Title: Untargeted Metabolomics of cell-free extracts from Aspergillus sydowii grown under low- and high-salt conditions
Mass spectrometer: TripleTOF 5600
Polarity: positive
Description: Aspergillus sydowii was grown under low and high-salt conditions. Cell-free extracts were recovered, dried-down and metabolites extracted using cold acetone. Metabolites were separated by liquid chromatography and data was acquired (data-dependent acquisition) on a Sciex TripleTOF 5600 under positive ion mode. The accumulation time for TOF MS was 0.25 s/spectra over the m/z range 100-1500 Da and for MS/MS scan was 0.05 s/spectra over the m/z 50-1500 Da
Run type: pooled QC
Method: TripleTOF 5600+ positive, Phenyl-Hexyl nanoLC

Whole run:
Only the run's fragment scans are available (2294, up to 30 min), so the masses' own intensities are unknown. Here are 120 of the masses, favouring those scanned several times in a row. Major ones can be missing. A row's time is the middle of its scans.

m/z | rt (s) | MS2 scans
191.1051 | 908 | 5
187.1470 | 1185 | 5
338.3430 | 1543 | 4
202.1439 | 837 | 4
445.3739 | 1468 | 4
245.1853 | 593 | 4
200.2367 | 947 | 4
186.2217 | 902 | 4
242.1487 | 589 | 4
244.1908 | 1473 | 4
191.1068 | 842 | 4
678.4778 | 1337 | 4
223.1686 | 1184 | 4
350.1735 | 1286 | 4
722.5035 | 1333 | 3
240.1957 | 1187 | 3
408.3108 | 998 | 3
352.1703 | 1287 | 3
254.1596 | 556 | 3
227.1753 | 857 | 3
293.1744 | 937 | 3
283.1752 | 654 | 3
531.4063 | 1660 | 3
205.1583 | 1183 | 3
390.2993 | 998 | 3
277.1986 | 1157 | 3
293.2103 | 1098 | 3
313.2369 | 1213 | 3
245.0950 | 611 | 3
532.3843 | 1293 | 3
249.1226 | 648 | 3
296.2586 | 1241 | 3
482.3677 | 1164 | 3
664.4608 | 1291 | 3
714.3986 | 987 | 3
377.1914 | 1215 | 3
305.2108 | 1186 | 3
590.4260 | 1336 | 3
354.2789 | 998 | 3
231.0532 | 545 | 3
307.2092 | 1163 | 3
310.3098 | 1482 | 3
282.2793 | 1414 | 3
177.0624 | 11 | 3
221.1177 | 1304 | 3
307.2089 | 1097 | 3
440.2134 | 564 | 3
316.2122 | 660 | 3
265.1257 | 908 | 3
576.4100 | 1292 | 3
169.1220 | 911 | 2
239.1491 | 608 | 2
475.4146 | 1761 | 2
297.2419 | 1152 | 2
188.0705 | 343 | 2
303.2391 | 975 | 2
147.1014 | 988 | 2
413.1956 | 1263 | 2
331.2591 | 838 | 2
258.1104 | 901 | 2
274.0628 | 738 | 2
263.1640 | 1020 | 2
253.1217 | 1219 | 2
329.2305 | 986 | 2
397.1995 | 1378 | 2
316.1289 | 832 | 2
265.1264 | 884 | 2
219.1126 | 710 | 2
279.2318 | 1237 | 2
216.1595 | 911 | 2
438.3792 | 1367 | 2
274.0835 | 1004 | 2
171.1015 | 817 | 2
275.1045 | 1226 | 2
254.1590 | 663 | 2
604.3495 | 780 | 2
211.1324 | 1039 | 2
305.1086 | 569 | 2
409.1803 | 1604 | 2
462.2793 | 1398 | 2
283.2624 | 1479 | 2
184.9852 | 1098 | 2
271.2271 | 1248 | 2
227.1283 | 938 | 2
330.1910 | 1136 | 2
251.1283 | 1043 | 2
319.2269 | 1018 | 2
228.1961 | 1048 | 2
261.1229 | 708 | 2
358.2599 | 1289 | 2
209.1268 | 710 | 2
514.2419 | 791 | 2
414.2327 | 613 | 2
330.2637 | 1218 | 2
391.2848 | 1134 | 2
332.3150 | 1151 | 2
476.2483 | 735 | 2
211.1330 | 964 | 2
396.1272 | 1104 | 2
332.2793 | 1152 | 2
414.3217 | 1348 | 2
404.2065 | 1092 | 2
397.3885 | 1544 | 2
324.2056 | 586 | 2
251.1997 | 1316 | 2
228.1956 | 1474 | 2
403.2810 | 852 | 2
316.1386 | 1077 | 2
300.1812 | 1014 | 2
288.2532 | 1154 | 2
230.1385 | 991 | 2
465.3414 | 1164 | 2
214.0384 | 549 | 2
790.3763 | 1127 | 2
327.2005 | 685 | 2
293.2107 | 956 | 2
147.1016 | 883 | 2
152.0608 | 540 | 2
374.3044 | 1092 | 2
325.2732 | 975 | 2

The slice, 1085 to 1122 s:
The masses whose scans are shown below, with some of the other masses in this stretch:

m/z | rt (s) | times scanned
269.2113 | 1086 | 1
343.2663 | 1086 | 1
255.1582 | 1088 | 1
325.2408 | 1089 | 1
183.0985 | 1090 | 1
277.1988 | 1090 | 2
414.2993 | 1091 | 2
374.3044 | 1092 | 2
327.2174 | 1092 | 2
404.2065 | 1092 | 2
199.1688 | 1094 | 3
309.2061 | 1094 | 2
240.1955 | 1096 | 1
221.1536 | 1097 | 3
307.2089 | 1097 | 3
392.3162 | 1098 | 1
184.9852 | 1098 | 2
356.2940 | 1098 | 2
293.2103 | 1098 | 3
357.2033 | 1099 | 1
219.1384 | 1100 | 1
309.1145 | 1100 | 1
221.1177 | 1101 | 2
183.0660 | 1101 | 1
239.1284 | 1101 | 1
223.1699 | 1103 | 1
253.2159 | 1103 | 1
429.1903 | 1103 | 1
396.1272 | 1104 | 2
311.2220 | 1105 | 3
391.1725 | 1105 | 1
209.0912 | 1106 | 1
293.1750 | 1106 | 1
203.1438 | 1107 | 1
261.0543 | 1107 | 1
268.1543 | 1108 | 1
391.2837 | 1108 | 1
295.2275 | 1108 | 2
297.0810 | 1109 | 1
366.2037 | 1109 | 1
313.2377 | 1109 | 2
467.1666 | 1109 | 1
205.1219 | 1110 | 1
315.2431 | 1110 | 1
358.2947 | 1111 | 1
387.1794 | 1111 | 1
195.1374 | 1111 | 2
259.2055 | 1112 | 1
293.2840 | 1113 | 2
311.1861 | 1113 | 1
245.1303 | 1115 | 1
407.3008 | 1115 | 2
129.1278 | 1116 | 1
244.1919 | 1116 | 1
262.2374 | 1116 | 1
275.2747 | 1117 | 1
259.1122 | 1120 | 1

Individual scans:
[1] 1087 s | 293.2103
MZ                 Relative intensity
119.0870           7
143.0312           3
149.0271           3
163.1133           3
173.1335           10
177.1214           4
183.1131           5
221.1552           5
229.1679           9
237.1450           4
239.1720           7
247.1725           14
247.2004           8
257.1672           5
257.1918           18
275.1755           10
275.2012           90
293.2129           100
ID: C18H29O3+; most likely C18H28O3 as [M+H]+. No structure assigned.
Assigned peaks:
293.2129 = C18H29O3+ (precursor)
275.2012 = C18H27O2+ loss of H2O
257.1918 = C18H25O+ loss of 2 H2O
221.1552 = C14H21O2+ loss of C4H8O
173.1335 = C13H17+

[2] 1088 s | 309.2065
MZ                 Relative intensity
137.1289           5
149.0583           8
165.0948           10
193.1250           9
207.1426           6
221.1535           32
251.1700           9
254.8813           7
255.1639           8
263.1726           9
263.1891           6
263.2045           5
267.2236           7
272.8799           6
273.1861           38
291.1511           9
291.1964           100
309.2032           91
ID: C18H29O4+; most likely C18H28O4 as [M+H]+. No structure assigned.
Assigned peaks:
309.2032 = C18H29O4+ (precursor)
291.1964 = C18H27O3+ loss of H2O
273.1861 = C18H25O2+ loss of 2 H2O
221.1535 = C14H21O2+ loss of C4H8O2

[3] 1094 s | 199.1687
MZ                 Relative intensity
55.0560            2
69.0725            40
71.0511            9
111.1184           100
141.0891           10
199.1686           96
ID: Ion formula C12H23O2+; adduct and structure open. This scan alone may not settle the call. Much of the strong signal is not assigned to this ion.

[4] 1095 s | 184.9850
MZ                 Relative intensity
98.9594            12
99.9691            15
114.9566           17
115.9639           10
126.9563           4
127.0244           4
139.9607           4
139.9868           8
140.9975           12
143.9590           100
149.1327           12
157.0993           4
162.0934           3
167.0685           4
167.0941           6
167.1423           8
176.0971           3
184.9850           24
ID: Reads as inorganic or metal-containing ion.

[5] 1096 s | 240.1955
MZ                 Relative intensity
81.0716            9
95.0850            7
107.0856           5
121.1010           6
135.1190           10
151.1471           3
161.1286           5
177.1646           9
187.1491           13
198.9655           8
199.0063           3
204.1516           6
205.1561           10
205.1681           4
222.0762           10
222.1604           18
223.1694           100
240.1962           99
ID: Ion formula C14H26NO2+; adduct and structure open.
Assigned peaks:
240.1962 = C14H26NO2+ (precursor)
223.1694 = C14H23O2+ loss of NH3
222.1604 = C14H22O2+•
187.1491 = C14H19+ loss of 2 H2O + NH3
177.1646 = C13H21+ loss of CH5NO2
121.1010 = C9H13+
107.0856 = C8H11+
95.0850 = C7H11+

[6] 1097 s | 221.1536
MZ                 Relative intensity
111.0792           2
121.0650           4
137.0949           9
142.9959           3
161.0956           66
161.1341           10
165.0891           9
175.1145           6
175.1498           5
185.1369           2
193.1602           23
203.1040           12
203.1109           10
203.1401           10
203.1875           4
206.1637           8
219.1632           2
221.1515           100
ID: Tentative formulas, best first: C14H21O2+ 0.70. If C14H21O2+: fragment formulas: 193.1602 C13H21O+, 161.0956 C11H13O+, 121.0650 C8H9O+. Precursor loses CO to 193.1602.

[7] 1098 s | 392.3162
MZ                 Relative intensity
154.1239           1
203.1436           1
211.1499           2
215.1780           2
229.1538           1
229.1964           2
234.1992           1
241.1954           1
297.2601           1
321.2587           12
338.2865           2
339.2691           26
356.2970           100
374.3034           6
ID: Ion formula C24H42NO3+; adduct and structure open. Class: Steroids and steroid derivatives.
Assigned peaks:
374.3034 = C24H40NO2+ loss of H2O
356.2970 = C24H38NO+ loss of 2 H2O
339.2691 = C24H35O+ loss of 2 H2O + NH3
321.2587 = C24H33+

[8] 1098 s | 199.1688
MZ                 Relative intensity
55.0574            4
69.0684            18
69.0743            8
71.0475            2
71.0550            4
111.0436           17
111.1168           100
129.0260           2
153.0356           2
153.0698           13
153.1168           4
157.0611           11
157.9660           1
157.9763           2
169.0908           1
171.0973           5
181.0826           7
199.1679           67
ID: Ion formula probably C12H23O2+. This scan alone may not settle the call.
Chance of each structure:
1-Octen-3-yl butyrate, C=CC(CCCCC)OC(=O)CCC as [M+H]+ (11%)
CC(C)C(=O)OCC(C)(C)C(O)C(C)C as [M+H-H2O]+ (3%)
other (86%)
Assigned peaks:
199.1679 = C12H23O2+ (precursor)
111.1168 = C8H15+ loss of C4H8O2

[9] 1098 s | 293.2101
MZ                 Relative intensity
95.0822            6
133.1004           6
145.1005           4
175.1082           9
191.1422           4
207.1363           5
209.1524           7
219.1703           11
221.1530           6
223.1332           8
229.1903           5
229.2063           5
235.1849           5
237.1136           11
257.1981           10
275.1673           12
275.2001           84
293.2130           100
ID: C18H29O3+; most likely C18H28O3 as [M+H]+. No structure assigned.
Assigned peaks:
293.2130 = C18H29O3+ (precursor)
275.2001 = C18H27O2+ loss of H2O
223.1332 = C13H19O3+ loss of C5H10
221.1530 = C14H21O2+ loss of C4H8O
209.1524 = C13H21O2+ loss of C5H8O
191.1422 = C13H19O+
145.1005 = C11H13+
133.1004 = C10H13+

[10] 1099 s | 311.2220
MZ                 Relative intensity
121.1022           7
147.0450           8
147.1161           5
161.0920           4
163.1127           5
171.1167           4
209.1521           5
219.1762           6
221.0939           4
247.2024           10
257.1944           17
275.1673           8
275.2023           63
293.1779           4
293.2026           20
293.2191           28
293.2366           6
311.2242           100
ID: C18H31O4+; most likely C18H30O4 as [M+H]+. No structure assigned.

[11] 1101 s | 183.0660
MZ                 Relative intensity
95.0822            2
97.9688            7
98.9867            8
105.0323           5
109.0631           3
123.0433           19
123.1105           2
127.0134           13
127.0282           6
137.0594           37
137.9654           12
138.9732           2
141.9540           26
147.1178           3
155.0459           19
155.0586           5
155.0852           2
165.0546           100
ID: C9H11O4+; most likely C9H10O4 as [M+H]+. No structure assigned.
Chance of each structure for C9H10O4 [M+H]+:
Dihydrocaffeic acid, O=C(O)CCc1ccc(O)c(O)c1 (15%)
COc1ccc(CC(=O)O)cc1O (5%)
4-Hydroxyphenyllactic acid, CC(O)(C(=O)O)c1ccc(O)cc1 (4%)
other (76%)
Assigned peaks:
165.0546 = C9H9O3+ loss of H2O
137.0594 = C8H9O2+ loss of CH2O2
123.0433 = C7H7O2+ loss of C2H4O2

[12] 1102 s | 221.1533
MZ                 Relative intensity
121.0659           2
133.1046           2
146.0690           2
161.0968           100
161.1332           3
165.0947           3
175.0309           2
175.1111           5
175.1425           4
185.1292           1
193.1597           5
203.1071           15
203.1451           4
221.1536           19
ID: Ion formula C14H21O2+; adduct and structure open.
Assigned peaks:
221.1536 = C14H21O2+ (precursor)
193.1597 = C13H21O+ loss of CO
175.1111 = C12H15O+ loss of C2H6O
161.0968 = C11H13O+ loss of C3H8O

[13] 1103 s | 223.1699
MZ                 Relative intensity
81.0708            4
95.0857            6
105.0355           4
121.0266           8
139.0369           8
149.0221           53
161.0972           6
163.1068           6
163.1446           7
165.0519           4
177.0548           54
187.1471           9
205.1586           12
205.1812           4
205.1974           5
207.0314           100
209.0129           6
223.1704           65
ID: Ion formula probably C14H23O2+. This scan alone may not settle the call. Much of the strong signal is not assigned to this ion.

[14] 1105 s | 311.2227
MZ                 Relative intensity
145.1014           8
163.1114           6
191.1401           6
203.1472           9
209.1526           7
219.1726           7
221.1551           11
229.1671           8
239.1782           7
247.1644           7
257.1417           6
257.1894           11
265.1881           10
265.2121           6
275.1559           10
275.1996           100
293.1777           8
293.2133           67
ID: C18H31O4+; most likely C18H30O4 as [M+H]+. No structure assigned.
Assigned peaks:
293.2133 = C18H29O3+ loss of H2O
275.1996 = C18H27O2+ loss of 2 H2O
257.1894 = C18H25O+ loss of 3 H2O
239.1782 = C18H23+
221.1551 = C14H21O2+ loss of C4H10O2
209.1526 = C13H21O2+
163.1114 = C11H15O+
145.1014 = C11H13+

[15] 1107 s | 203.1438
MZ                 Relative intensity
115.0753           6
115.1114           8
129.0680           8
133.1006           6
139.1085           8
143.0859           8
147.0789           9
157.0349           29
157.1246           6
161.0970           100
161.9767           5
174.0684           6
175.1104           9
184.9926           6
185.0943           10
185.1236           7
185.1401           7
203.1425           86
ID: Ion formula probably C14H19O+.
Assigned peaks:
203.1425 = C14H19O+ (precursor)
161.0970 = C11H13O+ loss of C3H6
143.0859 = C11H11+ loss of C3H8O
133.1006 = C10H13+ loss of C4H6O
115.1114 = C7H15O+ loss of C7H4

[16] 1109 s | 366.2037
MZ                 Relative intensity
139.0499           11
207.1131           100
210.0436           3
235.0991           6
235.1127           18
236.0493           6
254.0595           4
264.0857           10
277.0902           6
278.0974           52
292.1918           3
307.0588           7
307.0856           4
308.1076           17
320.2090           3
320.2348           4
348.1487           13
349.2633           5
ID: Ion formula probably C18H28N3O5+.
Assigned peaks:
264.0857 = C13H14NO5+
235.1127 = C17H15O+
207.1131 = C11H15N2O2+
139.0499 = C6H7N2O2+

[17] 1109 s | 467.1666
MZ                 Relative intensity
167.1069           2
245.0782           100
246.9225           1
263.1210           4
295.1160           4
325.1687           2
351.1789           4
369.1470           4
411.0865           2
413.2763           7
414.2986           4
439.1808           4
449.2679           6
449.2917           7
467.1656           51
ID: Ion formula probably C24H28NaO8+.
Assigned peaks:
467.1656 = C24H28NaO8+ (precursor)
245.0782 = C12H14NaO4+

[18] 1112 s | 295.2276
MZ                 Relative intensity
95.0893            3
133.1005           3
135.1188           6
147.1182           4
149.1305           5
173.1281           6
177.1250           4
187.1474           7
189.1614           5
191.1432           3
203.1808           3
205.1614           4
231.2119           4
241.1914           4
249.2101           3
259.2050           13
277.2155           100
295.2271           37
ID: C18H31O3+; most likely C18H30O3 as [M+H]+. No structure assigned.
Assigned peaks:
295.2271 = C18H31O3+ (precursor)
277.2155 = C18H29O2+ loss of H2O
259.2050 = C18H27O+ loss of 2 H2O
147.1182 = C11H15+

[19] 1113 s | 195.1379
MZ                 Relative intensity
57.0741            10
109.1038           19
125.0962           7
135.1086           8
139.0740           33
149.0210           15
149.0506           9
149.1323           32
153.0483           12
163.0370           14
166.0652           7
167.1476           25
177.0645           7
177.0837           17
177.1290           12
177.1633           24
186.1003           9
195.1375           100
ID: C12H19O2+; most likely C12H18O2 as [M+H]+. No structure assigned.

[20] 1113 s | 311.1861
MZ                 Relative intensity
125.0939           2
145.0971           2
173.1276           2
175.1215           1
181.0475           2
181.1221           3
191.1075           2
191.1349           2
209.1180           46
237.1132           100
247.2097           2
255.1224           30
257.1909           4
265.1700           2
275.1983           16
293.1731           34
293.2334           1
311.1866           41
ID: C17H27O5+; most likely C17H26O5 as [M+H]+. No structure assigned.
Assigned peaks:
311.1866 = C17H27O5+ (precursor)
293.1731 = C17H25O4+ loss of H2O
255.1224 = C13H19O5+ loss of C4H8
237.1132 = C13H17O4+ loss of C4H10O
209.1180 = C12H17O3+

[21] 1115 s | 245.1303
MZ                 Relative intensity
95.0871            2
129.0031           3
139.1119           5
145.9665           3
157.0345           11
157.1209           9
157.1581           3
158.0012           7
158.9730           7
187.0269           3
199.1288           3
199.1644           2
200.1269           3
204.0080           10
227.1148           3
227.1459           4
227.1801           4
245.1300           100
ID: No annotation.

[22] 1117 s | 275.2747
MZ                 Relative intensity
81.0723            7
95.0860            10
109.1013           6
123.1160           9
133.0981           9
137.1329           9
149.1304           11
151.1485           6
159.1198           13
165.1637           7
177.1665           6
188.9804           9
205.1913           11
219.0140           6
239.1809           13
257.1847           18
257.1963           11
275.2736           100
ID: Ion formula probably C20H35+. This scan alone may not settle the call.

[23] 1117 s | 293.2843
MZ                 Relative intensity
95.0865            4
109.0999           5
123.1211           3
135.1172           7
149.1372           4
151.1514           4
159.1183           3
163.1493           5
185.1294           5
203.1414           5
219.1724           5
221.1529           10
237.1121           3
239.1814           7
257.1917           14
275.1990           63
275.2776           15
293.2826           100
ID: Ion formula C20H37O+; adduct and structure open. This scan alone may not settle the call.

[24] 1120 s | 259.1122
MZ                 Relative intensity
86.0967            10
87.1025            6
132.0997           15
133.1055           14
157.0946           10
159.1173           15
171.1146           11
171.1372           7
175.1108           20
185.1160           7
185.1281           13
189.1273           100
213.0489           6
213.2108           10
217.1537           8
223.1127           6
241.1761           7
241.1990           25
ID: Low-mass fragments fit 86.0967 C5H12N+.

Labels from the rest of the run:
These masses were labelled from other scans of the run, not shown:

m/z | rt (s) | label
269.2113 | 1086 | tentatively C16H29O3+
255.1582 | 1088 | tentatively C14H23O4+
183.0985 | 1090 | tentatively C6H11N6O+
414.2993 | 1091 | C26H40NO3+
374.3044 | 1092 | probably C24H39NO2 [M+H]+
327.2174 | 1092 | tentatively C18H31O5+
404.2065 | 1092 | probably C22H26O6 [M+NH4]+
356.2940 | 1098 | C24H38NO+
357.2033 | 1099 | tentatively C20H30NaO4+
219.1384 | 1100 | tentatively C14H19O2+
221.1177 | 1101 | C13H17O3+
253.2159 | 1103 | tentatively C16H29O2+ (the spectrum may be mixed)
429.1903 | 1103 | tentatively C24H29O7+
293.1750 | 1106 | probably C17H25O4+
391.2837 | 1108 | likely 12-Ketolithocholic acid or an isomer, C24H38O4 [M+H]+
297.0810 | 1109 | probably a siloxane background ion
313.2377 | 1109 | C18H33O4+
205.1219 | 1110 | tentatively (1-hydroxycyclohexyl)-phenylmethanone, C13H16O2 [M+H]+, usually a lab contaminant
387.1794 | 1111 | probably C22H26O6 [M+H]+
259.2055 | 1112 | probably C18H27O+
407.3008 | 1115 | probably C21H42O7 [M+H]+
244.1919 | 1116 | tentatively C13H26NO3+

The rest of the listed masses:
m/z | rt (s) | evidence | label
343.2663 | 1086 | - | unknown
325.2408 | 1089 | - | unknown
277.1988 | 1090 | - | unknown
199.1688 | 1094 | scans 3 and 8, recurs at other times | probably C12H23O2+ (the spectrum may be mixed) (perhaps background, or a peak's tail)
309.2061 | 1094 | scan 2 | probably C18H28O4 [M+H]+
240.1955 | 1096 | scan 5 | C14H26NO2+
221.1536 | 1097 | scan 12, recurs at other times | C14H21O2+ (perhaps background, or a peak's tail)
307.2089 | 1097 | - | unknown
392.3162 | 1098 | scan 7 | C24H42NO3+
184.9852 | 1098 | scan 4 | probably an inorganic or metal-containing ion
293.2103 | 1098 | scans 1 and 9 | probably C18H28O3 [M+H]+
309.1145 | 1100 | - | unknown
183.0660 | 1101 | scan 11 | probably C9H10O4 [M+H]+
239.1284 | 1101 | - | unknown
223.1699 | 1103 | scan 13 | tentatively C14H23O2+ (the spectrum may be mixed)
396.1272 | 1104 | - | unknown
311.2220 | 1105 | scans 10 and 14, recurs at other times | probably C18H30O4 [M+H]+ (perhaps background, or a peak's tail)
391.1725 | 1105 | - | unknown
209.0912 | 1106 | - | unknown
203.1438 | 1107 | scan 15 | tentatively C14H19O+
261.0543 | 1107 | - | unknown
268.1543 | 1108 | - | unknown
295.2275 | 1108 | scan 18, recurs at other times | probably C18H30O3 [M+H]+ (perhaps background, or a peak's tail)
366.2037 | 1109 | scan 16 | tentatively C18H28N3O5+
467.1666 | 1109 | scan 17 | tentatively C24H28NaO8+
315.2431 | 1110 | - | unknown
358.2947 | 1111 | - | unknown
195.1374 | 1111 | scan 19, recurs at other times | probably C12H18O2 [M+H]+ (perhaps background, or a peak's tail)
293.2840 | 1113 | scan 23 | probably C20H37O+
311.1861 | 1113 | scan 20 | probably C17H26O5 [M+H]+
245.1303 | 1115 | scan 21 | unknown
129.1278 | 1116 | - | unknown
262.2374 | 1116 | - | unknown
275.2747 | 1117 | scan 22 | tentatively C20H35+
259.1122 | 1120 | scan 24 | unknown